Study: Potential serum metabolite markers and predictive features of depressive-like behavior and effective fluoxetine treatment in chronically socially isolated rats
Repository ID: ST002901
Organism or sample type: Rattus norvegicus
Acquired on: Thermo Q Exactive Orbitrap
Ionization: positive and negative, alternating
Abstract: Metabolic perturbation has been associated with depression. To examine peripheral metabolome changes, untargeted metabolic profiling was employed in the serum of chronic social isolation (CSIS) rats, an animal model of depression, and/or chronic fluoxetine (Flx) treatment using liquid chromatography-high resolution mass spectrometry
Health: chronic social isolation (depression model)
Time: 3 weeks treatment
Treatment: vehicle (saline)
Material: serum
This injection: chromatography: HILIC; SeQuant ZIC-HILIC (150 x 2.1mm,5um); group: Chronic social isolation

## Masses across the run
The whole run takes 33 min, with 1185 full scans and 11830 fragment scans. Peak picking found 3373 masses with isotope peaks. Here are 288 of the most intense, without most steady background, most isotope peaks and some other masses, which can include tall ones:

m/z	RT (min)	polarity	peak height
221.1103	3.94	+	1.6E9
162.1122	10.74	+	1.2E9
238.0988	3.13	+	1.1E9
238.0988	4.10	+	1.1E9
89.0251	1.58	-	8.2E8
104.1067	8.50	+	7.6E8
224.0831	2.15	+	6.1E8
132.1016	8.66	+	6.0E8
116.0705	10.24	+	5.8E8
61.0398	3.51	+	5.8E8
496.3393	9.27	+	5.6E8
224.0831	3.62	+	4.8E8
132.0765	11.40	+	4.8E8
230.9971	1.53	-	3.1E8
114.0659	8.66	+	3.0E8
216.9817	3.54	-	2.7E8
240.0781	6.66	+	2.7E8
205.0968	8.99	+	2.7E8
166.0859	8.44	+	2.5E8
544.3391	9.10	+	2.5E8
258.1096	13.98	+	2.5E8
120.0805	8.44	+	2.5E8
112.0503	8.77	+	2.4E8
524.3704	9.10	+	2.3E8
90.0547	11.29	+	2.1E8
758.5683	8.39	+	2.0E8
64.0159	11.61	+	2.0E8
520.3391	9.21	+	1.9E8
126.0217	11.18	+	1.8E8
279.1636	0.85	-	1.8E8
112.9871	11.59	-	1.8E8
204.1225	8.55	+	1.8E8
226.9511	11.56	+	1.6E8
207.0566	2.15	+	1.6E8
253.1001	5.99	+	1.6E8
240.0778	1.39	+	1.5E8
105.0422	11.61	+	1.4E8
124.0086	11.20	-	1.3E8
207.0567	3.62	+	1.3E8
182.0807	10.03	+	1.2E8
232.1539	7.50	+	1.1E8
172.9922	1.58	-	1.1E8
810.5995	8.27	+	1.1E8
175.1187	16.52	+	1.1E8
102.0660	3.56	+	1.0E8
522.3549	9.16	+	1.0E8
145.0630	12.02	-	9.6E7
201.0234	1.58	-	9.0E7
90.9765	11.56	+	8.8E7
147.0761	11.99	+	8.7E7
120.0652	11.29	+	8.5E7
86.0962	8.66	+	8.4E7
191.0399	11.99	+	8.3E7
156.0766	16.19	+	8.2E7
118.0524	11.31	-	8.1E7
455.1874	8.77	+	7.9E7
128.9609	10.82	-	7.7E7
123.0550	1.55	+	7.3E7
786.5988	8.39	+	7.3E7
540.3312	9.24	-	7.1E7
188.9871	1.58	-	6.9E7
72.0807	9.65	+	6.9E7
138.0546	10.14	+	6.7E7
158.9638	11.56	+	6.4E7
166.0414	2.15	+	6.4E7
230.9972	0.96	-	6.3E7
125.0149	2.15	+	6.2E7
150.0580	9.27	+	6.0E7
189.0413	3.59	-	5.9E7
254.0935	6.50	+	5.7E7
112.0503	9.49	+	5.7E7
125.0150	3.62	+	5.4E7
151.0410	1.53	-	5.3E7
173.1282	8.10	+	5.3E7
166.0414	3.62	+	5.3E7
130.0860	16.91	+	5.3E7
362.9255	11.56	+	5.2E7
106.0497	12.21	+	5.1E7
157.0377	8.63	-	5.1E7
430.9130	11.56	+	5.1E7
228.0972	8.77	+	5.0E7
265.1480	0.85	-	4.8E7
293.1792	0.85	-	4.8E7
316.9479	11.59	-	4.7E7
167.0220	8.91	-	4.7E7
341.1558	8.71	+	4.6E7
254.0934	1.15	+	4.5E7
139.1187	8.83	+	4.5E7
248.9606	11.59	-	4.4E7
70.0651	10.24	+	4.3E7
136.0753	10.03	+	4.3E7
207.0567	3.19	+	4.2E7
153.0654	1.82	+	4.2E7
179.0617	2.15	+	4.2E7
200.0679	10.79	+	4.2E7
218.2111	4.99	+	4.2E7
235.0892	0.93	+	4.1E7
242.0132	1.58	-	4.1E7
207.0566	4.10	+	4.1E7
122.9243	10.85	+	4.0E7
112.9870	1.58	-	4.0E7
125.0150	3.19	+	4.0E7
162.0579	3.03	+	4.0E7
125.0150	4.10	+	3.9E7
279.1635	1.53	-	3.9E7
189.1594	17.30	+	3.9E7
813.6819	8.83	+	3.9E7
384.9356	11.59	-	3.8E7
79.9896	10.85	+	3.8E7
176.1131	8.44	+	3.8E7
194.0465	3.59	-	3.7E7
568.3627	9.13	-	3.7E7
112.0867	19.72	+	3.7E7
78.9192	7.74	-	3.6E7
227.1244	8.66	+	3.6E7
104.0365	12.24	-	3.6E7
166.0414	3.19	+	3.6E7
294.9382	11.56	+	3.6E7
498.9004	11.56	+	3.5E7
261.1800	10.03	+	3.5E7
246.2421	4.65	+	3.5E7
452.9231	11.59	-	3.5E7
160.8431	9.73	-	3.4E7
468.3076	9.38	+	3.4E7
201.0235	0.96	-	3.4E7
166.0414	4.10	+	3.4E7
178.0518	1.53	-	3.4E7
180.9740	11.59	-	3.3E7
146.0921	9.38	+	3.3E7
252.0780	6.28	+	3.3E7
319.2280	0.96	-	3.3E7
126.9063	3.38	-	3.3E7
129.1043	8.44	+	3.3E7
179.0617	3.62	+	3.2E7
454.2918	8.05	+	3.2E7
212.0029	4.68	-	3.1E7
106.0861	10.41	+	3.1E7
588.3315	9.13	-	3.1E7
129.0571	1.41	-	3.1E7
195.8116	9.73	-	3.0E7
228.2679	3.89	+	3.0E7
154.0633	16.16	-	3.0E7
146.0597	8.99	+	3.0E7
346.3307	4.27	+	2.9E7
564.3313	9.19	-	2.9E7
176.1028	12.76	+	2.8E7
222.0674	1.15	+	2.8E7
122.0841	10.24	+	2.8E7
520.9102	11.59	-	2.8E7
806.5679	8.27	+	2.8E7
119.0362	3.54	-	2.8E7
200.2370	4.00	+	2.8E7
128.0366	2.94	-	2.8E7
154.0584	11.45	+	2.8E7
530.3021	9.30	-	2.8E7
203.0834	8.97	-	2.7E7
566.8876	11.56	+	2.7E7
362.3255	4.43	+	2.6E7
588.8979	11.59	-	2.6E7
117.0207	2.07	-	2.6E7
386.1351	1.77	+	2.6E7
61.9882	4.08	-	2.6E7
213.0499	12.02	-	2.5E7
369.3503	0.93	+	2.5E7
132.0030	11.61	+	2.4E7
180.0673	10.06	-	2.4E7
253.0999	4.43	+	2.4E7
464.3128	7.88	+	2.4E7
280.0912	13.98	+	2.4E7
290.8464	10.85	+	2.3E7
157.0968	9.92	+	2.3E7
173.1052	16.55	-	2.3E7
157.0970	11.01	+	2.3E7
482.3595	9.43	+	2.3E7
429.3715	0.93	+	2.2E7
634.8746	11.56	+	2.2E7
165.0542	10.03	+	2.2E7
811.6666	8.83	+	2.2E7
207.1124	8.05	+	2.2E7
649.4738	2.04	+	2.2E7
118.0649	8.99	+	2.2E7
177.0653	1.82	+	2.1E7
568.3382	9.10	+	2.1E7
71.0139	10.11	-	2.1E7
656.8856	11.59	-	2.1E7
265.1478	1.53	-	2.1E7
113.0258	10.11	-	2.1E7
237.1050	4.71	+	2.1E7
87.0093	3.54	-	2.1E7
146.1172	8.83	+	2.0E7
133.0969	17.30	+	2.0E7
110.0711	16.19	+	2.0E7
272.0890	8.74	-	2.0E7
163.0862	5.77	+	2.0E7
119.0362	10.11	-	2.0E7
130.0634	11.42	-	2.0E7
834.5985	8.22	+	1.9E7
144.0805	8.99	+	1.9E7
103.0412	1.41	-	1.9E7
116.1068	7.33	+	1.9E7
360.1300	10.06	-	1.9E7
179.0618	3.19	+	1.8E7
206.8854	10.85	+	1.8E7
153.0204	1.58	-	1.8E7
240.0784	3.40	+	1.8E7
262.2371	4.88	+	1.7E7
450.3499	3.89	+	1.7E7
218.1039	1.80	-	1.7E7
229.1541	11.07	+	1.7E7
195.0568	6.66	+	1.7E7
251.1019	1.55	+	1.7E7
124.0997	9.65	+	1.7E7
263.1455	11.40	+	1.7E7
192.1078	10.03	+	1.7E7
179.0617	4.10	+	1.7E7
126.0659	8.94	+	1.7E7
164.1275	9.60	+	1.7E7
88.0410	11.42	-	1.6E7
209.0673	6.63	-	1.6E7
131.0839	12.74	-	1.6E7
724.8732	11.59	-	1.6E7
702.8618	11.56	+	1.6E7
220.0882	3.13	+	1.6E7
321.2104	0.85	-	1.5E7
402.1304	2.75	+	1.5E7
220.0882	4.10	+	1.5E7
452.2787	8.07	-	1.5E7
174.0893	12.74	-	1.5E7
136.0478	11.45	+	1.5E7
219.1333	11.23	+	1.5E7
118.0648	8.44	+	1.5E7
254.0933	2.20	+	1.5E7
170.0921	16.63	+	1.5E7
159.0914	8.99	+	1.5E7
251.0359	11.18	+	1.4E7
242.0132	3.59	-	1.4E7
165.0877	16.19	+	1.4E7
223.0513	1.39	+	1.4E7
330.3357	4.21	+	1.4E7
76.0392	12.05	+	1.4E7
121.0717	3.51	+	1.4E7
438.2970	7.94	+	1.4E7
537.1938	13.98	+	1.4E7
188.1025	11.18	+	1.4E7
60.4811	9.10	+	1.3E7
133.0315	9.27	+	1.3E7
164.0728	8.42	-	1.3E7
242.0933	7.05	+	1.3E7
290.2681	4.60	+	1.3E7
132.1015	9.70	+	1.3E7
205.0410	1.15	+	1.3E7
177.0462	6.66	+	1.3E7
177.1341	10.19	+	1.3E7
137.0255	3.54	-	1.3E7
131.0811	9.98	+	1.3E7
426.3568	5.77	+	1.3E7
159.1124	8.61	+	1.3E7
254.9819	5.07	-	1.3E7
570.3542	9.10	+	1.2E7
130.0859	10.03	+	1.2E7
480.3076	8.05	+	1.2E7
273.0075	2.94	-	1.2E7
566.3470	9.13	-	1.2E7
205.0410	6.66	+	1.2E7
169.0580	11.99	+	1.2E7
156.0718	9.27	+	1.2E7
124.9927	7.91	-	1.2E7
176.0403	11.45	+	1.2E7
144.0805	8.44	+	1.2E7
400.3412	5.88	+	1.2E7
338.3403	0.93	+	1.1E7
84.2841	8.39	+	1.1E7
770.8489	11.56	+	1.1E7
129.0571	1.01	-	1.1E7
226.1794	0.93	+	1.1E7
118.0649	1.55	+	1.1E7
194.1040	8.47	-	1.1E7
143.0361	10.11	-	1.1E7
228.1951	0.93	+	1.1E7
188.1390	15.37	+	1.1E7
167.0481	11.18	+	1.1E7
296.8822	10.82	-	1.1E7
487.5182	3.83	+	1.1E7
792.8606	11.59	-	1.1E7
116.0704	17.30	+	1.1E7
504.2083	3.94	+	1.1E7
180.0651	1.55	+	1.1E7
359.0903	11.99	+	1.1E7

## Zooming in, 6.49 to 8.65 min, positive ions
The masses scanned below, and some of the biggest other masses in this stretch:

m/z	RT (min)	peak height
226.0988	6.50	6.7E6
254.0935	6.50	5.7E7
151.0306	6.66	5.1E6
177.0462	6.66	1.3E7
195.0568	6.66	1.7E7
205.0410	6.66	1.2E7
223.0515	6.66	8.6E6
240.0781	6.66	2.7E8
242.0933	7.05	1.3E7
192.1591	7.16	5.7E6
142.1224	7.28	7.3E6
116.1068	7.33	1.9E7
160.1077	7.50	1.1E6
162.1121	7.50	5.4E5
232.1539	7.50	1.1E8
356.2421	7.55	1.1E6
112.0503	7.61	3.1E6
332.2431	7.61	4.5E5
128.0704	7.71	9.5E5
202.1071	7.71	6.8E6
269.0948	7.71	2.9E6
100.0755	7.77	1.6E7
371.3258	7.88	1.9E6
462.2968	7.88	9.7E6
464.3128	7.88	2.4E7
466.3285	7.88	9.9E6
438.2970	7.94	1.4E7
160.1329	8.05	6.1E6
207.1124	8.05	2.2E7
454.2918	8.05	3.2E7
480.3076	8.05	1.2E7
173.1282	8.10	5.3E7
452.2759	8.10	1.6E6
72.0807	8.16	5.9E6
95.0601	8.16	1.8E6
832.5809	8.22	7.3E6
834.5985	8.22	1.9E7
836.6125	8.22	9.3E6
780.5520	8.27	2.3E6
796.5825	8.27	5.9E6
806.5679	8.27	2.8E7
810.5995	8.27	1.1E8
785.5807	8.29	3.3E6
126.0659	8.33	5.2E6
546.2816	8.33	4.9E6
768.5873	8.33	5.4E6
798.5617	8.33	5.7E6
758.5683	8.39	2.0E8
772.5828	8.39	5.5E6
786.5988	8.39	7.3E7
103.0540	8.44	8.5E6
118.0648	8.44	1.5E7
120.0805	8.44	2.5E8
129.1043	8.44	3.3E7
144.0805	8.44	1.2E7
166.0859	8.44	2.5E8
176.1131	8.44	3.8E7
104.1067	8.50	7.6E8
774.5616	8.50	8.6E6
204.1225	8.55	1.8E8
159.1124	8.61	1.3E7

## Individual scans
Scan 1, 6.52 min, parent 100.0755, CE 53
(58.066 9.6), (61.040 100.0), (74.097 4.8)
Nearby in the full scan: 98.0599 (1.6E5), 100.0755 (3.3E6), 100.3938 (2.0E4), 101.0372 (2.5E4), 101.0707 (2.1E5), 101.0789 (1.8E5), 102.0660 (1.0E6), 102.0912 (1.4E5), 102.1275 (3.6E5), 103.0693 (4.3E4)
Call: Ion formula probably C5H10NO+. A better scan would help confirm this. Some main peaks are unassigned, so the spectrum may be mixed.

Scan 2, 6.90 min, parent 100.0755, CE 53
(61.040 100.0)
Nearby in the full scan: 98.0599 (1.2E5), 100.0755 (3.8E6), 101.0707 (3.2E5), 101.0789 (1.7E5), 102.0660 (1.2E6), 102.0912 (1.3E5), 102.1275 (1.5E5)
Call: Ion formula probably C5H10NO+. Some main peaks are unassigned, so the spectrum may be mixed.

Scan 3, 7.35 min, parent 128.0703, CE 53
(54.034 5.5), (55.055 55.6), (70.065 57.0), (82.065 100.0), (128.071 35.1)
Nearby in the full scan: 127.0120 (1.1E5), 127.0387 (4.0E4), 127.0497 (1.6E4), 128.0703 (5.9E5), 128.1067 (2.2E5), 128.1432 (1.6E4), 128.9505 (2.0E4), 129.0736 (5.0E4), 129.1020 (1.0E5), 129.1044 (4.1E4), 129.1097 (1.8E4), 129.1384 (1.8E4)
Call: The ion is C6H10NO2+. May be an in-source fragment.
Annotated peaks:
m/z 54.034 C3H4N+
m/z 55.055 C4H7+
m/z 70.065 C4H8N+
m/z 82.065 C5H8N+
m/z 128.071 C6H10NO2+ precursor

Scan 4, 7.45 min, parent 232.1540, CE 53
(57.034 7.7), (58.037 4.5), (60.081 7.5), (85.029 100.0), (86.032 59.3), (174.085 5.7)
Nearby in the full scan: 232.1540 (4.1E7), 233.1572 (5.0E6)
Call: Lipid CAR 4:0 (C11H21NO4, [M+H]+), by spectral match.
Annotated peaks:
m/z 57.034 C3H5O+
m/z 60.081 C3H10N+
m/z 85.029 C4H5O2+

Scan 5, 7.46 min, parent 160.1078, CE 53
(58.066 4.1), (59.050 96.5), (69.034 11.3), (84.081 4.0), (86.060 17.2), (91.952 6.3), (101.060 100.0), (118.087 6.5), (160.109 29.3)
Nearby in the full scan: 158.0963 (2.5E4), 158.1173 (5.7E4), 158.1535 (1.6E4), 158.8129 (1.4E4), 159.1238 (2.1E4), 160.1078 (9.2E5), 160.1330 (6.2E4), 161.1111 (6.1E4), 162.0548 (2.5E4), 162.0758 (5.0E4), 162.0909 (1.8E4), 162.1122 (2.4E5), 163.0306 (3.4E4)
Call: C6H14N3O2+; most likely C6H13N3O2 as [M+H]+. No structure assigned. Class: Carboxylic acids and derivatives.
Ranked candidates for C6H13N3O2 [M+H]+:
Guanidinobutyric acid methyl ester, COC(=O)CCCNC(=N)N 0.49
not listed 0.51
Annotated peaks:
m/z 58.066 C3H8N+
m/z 59.050 C3H7O+
m/z 69.034 C4H5O+
m/z 84.081 C5H10N+
m/z 86.060 C4H8NO+
m/z 101.060 C5H9O2+
m/z 118.087 C5H12NO2+
m/z 160.109 C6H14N3O2+ precursor

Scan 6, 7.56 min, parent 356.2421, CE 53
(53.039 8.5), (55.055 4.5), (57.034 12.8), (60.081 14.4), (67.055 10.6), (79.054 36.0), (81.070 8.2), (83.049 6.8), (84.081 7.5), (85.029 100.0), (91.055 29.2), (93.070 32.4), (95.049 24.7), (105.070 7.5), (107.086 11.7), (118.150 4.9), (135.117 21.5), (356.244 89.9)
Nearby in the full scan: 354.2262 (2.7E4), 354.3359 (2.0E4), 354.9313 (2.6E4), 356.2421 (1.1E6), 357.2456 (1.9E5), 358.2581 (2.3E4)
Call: CAR 12:2;O, C19H33NO5, [M+H]+; acylcarnitine by its class-specific fragments. Only the carbons, unsaturation and extra oxygens of the chain are known.
Annotated peaks:
m/z 53.039 C4H5+
m/z 55.055 C4H7+
m/z 57.034 C3H5O+
m/z 60.081 C3H10N+
m/z 67.055 C5H7+
m/z 79.054 C6H7+
m/z 81.070 C6H9+
m/z 83.049 C5H7O+
m/z 84.081 C5H10N+
m/z 85.029 C4H5O2+
m/z 91.055 C7H7+
m/z 93.070 C7H9+
m/z 95.049 C6H7O+
m/z 105.070 C8H9+
m/z 107.086 C8H11+
m/z 135.117 C10H15+
m/z 356.244 C19H34NO5+ precursor

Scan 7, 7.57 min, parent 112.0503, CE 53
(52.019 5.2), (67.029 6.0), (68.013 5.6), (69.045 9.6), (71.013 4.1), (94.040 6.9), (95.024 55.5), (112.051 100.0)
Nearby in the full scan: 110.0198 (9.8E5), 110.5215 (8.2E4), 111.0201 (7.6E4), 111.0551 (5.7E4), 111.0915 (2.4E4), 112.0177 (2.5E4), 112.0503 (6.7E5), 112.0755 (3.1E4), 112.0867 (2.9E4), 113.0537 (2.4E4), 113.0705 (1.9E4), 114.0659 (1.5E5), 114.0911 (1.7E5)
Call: Neutral formula C4H5N3O ([M+H]+); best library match Cytosine, SMILES Nc1ccnc(=O)[nH]1. Isomers are not excluded. Belongs to Organoheterocyclic compounds > Diazines.
Annotated peaks:
m/z 52.019 C3H2N+
m/z 67.029 C3H3N2+
m/z 68.013 C3H2NO+
m/z 69.045 C3H5N2+
m/z 94.040 C4H4N3+
m/z 95.024 C4H3N2O+
m/z 112.051 C4H6N3O+ precursor

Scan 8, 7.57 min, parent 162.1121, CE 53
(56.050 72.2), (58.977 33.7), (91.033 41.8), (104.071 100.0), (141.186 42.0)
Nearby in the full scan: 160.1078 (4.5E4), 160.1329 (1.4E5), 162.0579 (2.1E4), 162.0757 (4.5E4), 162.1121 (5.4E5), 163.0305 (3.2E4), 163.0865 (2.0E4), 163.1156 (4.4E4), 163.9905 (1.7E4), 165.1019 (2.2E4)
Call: The ion is C7H16NO3+.
Annotated peaks:
m/z 56.050 C3H6N+
m/z 104.071 C4H10NO2+

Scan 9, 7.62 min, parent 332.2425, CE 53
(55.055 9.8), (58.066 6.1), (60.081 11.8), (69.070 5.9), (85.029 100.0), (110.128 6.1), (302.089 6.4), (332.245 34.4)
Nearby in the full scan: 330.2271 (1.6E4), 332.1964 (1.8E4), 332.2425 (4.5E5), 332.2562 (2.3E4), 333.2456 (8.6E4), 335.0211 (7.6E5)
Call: Lipid: CAR 10:0;O (C17H33NO5, [M+H]+).
Annotated peaks:
m/z 55.055 C4H7+
m/z 58.066 C3H8N+
m/z 60.081 C3H10N+
m/z 69.070 C5H9+
m/z 85.029 C4H5O2+
m/z 332.245 C17H34NO5+ precursor

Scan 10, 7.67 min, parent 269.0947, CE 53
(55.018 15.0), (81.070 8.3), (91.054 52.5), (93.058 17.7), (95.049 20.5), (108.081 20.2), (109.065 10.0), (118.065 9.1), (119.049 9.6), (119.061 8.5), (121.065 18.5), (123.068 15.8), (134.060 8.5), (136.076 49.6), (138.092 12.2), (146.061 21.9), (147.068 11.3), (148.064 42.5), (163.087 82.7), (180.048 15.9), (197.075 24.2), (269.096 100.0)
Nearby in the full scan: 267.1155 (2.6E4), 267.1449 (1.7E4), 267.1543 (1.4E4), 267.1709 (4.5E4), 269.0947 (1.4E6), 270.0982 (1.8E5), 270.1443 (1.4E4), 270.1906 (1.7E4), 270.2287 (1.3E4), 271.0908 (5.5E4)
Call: C12H17N2O3S+; most likely C12H16N2O3S as [M+H]+. No structure assigned. Class: Benzene and substituted derivatives.
Annotated peaks:
m/z 55.018 C3H3O+
m/z 81.070 C6H9+
m/z 91.054 C7H7+
m/z 93.058 C6H7N+•
m/z 95.049 C6H7O+
m/z 108.081 C7H10N+
m/z 109.065 C7H9O+
m/z 118.065 C8H8N+
m/z 119.049 C8H7O+
m/z 119.061 C7H7N2+
m/z 121.065 C8H9O+
m/z 123.068 C7H9NO+•
m/z 134.060 C8H8NO+
m/z 136.076 C8H10NO+
m/z 138.092 C8H12NO+
m/z 146.061 C9H8NO+
m/z 147.068 C9H9NO+•
m/z 148.064 C8H8N2O+•
m/z 163.087 C9H11N2O+
m/z 180.048 C9H10NOS+
m/z 197.075 C9H13N2OS+
m/z 269.096 C12H17N2O3S+ precursor

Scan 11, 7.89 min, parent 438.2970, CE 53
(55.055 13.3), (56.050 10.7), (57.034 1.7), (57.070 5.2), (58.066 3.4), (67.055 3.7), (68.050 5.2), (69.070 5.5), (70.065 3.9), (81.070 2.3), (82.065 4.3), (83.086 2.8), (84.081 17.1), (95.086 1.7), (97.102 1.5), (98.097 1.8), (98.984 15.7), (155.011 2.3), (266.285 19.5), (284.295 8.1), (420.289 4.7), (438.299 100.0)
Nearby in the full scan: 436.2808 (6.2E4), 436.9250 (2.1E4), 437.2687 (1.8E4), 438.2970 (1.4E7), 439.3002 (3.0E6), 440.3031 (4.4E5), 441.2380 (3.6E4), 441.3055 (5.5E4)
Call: C21H45NO6P+; most likely C21H44NO6P as [M+H]+. No structure assigned.
Ranked candidates for C21H44NO6P [M+H]+:
CCCCCCCCCCCCCCC=CNCCOP(=O)(O)OCC(O)CO (in silico) 0.06
CCCCCCCCCCCCCCC=COCC(CO)OP(=O)(O)OCCN 0.05
not listed 0.89
Annotated peaks:
m/z 55.055 C4H7+
m/z 56.050 C3H6N+
m/z 57.034 C3H5O+
m/z 57.070 C4H9+
m/z 58.066 C3H8N+
m/z 67.055 C5H7+
m/z 68.050 C4H6N+
m/z 69.070 C5H9+
m/z 70.065 C4H8N+
m/z 81.070 C6H9+
m/z 82.065 C5H8N+
m/z 83.086 C6H11+
m/z 84.081 C5H10N+
m/z 95.086 C7H11+
m/z 97.102 C7H13+
m/z 98.097 C6H12N+
m/z 98.984 H4O4P+
m/z 155.011 C3H8O5P+
m/z 266.285 C18H36N+
m/z 284.295 C18H38NO+
m/z 420.289 C21H43NO5P+
m/z 438.299 C21H45NO6P+ precursor

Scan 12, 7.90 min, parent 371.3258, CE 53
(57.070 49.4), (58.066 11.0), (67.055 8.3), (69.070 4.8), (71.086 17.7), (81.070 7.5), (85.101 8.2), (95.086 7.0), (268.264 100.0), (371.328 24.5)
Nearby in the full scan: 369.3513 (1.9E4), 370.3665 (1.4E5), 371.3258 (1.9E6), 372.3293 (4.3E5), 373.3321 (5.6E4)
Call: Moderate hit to Myristamidopropyl betaine, CCCCCCCCCCCCCC(=O)NCCC[N+](C)(C)CC(=O)O; C21H43N2O3 as [M]+. The formula is firmer than the structure. The spectrum does not place double bonds or branches.
Annotated peaks:
m/z 57.070 C4H9+
m/z 67.055 C5H7+
m/z 69.070 C5H9+
m/z 71.086 C5H11+
m/z 81.070 C6H9+
m/z 85.101 C6H13+
m/z 95.086 C7H11+
m/z 268.264 C17H34NO+
m/z 371.328 C21H43N2O3+ precursor

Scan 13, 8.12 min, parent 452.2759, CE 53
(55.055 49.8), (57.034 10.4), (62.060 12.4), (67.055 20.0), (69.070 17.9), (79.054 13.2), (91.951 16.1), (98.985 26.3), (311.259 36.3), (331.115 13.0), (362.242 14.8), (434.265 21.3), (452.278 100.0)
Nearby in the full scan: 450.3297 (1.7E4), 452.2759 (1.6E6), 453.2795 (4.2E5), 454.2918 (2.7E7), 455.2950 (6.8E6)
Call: LPE 16:1, C21H42NO7P, [M+H]+; lysophosphatidylethanolamine by its class-specific fragments. Double-bond position and branching are not determined.
Annotated peaks:
m/z 55.055 C4H7+
m/z 57.034 C3H5O+
m/z 62.060 C2H8NO+
m/z 67.055 C5H7+
m/z 69.070 C5H9+
m/z 79.054 C6H7+
m/z 98.985 H4O4P+
m/z 311.259 C19H35O3+
m/z 452.278 C21H43NO7P+ precursor

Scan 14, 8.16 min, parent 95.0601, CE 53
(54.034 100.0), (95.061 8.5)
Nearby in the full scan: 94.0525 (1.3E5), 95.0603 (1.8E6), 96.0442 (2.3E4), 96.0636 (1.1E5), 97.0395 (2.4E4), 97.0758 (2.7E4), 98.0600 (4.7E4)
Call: The ion is C5H7N2+.
Annotated peaks:
m/z 54.034 C3H4N+
m/z 95.061 C5H7N2+ precursor

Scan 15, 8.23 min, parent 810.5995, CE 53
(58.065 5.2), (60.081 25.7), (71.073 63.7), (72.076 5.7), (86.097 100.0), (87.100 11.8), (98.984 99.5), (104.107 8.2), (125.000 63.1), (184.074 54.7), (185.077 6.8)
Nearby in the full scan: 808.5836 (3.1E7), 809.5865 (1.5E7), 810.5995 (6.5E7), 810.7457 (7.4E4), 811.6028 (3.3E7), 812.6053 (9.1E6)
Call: [M+H]+ of PC 38:4, C46H84NO8P (rule-based lipid annotation). Sum composition; the individual chains are not resolved.
Annotated peaks:
m/z 58.065 C3H8N+
m/z 60.081 C3H10N+
m/z 86.097 C5H12N+
m/z 98.984 H4O4P+
m/z 104.107 C5H14NO+
m/z 125.000 C2H6O4P+
m/z 184.074 C5H15NO4P+

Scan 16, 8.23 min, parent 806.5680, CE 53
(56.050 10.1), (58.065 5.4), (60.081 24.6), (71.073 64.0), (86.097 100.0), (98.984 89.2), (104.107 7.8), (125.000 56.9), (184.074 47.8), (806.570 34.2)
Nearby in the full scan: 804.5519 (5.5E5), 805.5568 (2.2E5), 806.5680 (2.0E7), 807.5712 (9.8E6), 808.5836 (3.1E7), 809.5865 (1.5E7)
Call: [M+H]+ of PC 38:6, C46H80NO8P.
Annotated peaks:
m/z 56.050 C3H6N+
m/z 58.065 C3H8N+
m/z 60.081 C3H10N+
m/z 86.097 C5H12N+
m/z 98.984 H4O4P+
m/z 104.107 C5H14NO+
m/z 125.000 C2H6O4P+
m/z 184.074 C5H15NO4P+
m/z 806.570 C46H81NO8P+ precursor

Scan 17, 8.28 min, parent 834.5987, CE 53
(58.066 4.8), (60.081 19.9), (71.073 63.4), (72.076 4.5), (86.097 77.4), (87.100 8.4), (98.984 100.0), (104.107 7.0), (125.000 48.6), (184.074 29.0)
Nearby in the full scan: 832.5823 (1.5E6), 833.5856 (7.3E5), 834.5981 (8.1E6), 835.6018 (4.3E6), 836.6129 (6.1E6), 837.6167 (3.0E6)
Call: [M+H]+ of PC 40:6, C48H84NO8P.
Annotated peaks:
m/z 58.066 C3H8N+
m/z 60.081 C3H10N+
m/z 86.097 C5H12N+
m/z 98.984 H4O4P+
m/z 104.107 C5H14NO+
m/z 125.000 C2H6O4P+
m/z 184.074 C5H15NO4P+

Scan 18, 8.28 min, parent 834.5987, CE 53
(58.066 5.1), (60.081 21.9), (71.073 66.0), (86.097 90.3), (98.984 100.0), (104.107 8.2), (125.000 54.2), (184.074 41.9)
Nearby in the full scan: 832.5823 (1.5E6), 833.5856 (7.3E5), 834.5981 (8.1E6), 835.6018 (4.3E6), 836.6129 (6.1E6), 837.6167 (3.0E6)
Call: [M+H]+ of PC 40:6, C48H84NO8P.
Annotated peaks:
m/z 58.066 C3H8N+
m/z 60.081 C3H10N+
m/z 86.097 C5H12N+
m/z 98.984 H4O4P+
m/z 104.107 C5H14NO+
m/z 125.000 C2H6O4P+
m/z 184.074 C5H15NO4P+

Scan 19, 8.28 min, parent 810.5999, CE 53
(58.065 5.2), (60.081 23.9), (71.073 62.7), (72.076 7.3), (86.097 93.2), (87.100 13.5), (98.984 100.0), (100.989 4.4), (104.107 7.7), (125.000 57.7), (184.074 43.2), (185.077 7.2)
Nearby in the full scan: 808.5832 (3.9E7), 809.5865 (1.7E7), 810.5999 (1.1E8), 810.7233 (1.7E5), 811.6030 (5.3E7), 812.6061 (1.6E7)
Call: [M+H]+ of PC 38:4, C46H84NO8P.
Annotated peaks:
m/z 58.065 C3H8N+
m/z 60.081 C3H10N+
m/z 86.097 C5H12N+
m/z 98.984 H4O4P+
m/z 104.107 C5H14NO+
m/z 125.000 C2H6O4P+
m/z 184.074 C5H15NO4P+

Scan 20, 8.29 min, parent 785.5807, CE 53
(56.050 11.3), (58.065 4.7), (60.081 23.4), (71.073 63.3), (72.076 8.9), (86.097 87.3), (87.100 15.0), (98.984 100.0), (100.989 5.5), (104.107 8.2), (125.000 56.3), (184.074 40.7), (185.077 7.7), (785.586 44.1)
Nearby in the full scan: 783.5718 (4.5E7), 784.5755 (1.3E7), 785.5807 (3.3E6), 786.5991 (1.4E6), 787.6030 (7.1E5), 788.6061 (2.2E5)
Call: Ion formula probably C43H82N2O8P+. This ion alone may not settle the call.
Annotated peaks:
m/z 56.050 C3H6N+
m/z 58.065 C3H8N+
m/z 60.081 C3H10N+
m/z 86.097 C5H12N+
m/z 98.984 H4O4P+
m/z 104.107 C5H14NO+
m/z 125.000 C2H6O4P+
m/z 184.074 C5H15NO4P+
m/z 785.586 C43H82N2O8P+ precursor

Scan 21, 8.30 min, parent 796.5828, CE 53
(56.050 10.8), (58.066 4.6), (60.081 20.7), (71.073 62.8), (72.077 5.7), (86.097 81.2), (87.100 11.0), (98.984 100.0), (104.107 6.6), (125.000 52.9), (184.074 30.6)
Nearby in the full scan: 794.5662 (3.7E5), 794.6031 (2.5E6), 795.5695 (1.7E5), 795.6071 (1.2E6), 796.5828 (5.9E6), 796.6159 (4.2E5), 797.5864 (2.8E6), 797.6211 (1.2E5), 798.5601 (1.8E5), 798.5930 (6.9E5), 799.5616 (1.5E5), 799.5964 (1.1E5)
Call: Ion formula probably C45H83NO8P+.
Annotated peaks:
m/z 56.050 C3H6N+
m/z 58.066 C3H8N+
m/z 60.081 C3H10N+
m/z 86.097 C5H12N+
m/z 98.984 H4O4P+
m/z 104.107 C5H14NO+
m/z 125.000 C2H6O4P+
m/z 184.074 C5H15NO4P+

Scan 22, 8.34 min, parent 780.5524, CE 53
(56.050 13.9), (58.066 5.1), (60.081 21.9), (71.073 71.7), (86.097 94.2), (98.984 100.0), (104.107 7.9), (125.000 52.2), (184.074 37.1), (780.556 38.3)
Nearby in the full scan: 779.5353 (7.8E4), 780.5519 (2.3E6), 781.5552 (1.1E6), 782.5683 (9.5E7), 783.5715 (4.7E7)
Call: The ion is C44H79NO8P+. Class: Glycerophospholipids.
Annotated peaks:
m/z 56.050 C3H6N+
m/z 58.066 C3H8N+
m/z 60.081 C3H10N+
m/z 86.097 C5H12N+
m/z 98.984 H4O4P+
m/z 104.107 C5H14NO+
m/z 125.000 C2H6O4P+
m/z 184.074 C5H15NO4P+
m/z 780.556 C44H79NO8P+ precursor

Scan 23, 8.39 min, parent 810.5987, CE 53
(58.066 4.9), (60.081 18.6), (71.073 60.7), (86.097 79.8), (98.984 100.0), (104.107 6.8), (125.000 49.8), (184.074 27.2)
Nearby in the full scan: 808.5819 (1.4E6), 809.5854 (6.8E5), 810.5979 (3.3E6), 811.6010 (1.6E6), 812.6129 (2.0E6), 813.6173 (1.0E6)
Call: [M+H]+ of PC 38:4, C46H84NO8P.
Annotated peaks:
m/z 58.066 C3H8N+
m/z 60.081 C3H10N+
m/z 86.097 C5H12N+
m/z 98.984 H4O4P+
m/z 104.107 C5H14NO+
m/z 125.000 C2H6O4P+
m/z 184.074 C5H15NO4P+

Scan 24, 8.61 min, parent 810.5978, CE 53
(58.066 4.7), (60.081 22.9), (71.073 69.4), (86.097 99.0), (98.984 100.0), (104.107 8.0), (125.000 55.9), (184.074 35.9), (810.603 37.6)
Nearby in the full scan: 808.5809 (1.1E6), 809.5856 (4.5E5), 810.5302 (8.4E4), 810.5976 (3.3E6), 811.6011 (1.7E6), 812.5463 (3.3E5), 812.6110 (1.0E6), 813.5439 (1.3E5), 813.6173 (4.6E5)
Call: [M+H]+ of PC 38:4, C46H84NO8P.
Annotated peaks:
m/z 58.066 C3H8N+
m/z 60.081 C3H10N+
m/z 86.097 C5H12N+
m/z 98.984 H4O4P+
m/z 104.107 C5H14NO+
m/z 125.000 C2H6O4P+
m/z 184.074 C5H15NO4P+
m/z 810.603 C46H85NO8P+ precursor

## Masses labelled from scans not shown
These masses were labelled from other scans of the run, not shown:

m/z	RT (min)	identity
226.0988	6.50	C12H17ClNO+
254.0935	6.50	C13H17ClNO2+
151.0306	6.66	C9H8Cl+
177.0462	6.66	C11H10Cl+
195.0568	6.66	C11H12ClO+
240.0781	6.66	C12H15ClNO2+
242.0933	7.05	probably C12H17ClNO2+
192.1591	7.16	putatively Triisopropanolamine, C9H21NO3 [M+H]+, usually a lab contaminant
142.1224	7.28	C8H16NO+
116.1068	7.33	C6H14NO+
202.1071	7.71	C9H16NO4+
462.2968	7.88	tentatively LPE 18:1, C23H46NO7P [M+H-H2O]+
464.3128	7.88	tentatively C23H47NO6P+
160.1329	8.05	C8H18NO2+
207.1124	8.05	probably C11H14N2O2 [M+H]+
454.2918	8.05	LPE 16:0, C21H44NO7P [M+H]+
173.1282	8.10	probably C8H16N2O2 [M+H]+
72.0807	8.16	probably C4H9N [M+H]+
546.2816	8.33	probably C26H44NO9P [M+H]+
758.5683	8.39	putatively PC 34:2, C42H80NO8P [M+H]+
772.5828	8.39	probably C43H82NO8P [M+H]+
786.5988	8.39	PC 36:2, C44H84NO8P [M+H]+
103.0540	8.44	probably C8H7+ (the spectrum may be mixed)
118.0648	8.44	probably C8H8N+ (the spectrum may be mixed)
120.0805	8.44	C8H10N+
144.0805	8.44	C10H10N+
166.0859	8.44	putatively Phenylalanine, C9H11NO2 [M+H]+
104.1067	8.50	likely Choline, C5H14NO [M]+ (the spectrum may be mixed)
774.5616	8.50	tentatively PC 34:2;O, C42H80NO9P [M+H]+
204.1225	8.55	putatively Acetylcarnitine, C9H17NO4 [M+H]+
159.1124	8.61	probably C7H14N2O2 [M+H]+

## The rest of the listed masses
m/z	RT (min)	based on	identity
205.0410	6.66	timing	probably [M+H-H2O]+ of the molecule that gives 240.0781 (C12H11ClO2)
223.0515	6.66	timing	probably [M+H]+ of the molecule that gives 240.0781 (C12H11ClO2)
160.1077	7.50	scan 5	probably C6H13N3O2 [M+H]+
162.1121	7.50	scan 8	C7H16NO3+
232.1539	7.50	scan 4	putatively CAR 4:0, C11H21NO4 [M+H]+
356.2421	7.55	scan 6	CAR 12:2;O, C19H33NO5 [M+H]+
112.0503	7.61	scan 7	putatively Cytosine, C4H5N3O [M+H]+
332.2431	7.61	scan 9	CAR 10:0;O, C17H33NO5 [M+H]+
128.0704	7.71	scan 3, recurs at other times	C6H10NO2+ (perhaps background, or a peak's tail)
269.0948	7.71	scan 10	probably C12H16N2O3S [M+H]+
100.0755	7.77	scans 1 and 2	tentatively C5H10NO+ (the spectrum may be mixed)
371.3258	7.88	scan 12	tentatively Myristamidopropyl betaine or an isomer, C21H43N2O3 [M]+, usually a lab contaminant
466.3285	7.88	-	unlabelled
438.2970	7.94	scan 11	probably C21H44NO6P [M+H]+
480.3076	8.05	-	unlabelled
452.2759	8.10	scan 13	LPE 16:1, C21H42NO7P [M+H]+
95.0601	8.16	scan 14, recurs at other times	C5H7N2+ (perhaps background, or a peak's tail)
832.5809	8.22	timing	probably [M+Na]+ of the molecule that gives 810.5995 (PC 38:4)
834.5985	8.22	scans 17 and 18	PC 40:6, C48H84NO8P [M+H]+
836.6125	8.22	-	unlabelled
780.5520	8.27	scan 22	C44H79NO8P+
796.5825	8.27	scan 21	tentatively C45H83NO8P+
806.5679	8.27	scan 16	PC 38:6, C46H80NO8P [M+H]+
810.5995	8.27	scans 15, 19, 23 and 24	PC 38:4, C46H84NO8P [M+H]+
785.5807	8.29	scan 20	tentatively C43H82N2O8P+
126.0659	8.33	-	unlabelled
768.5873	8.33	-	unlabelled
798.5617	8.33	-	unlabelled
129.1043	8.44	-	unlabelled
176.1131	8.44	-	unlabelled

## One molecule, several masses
- At 6.66 min, 3 masses probably come from one molecule, C12H11ClO2: 240.0781 [M+NH4]+, 223.0515 [M+H]+ and 205.0410 [M+H-H2O]+.
- At 8.27 min, 2 masses probably come from one molecule, PC 38:4 (C46H84NO8P): 810.5995 [M+H]+ and 832.5809 [M+Na]+.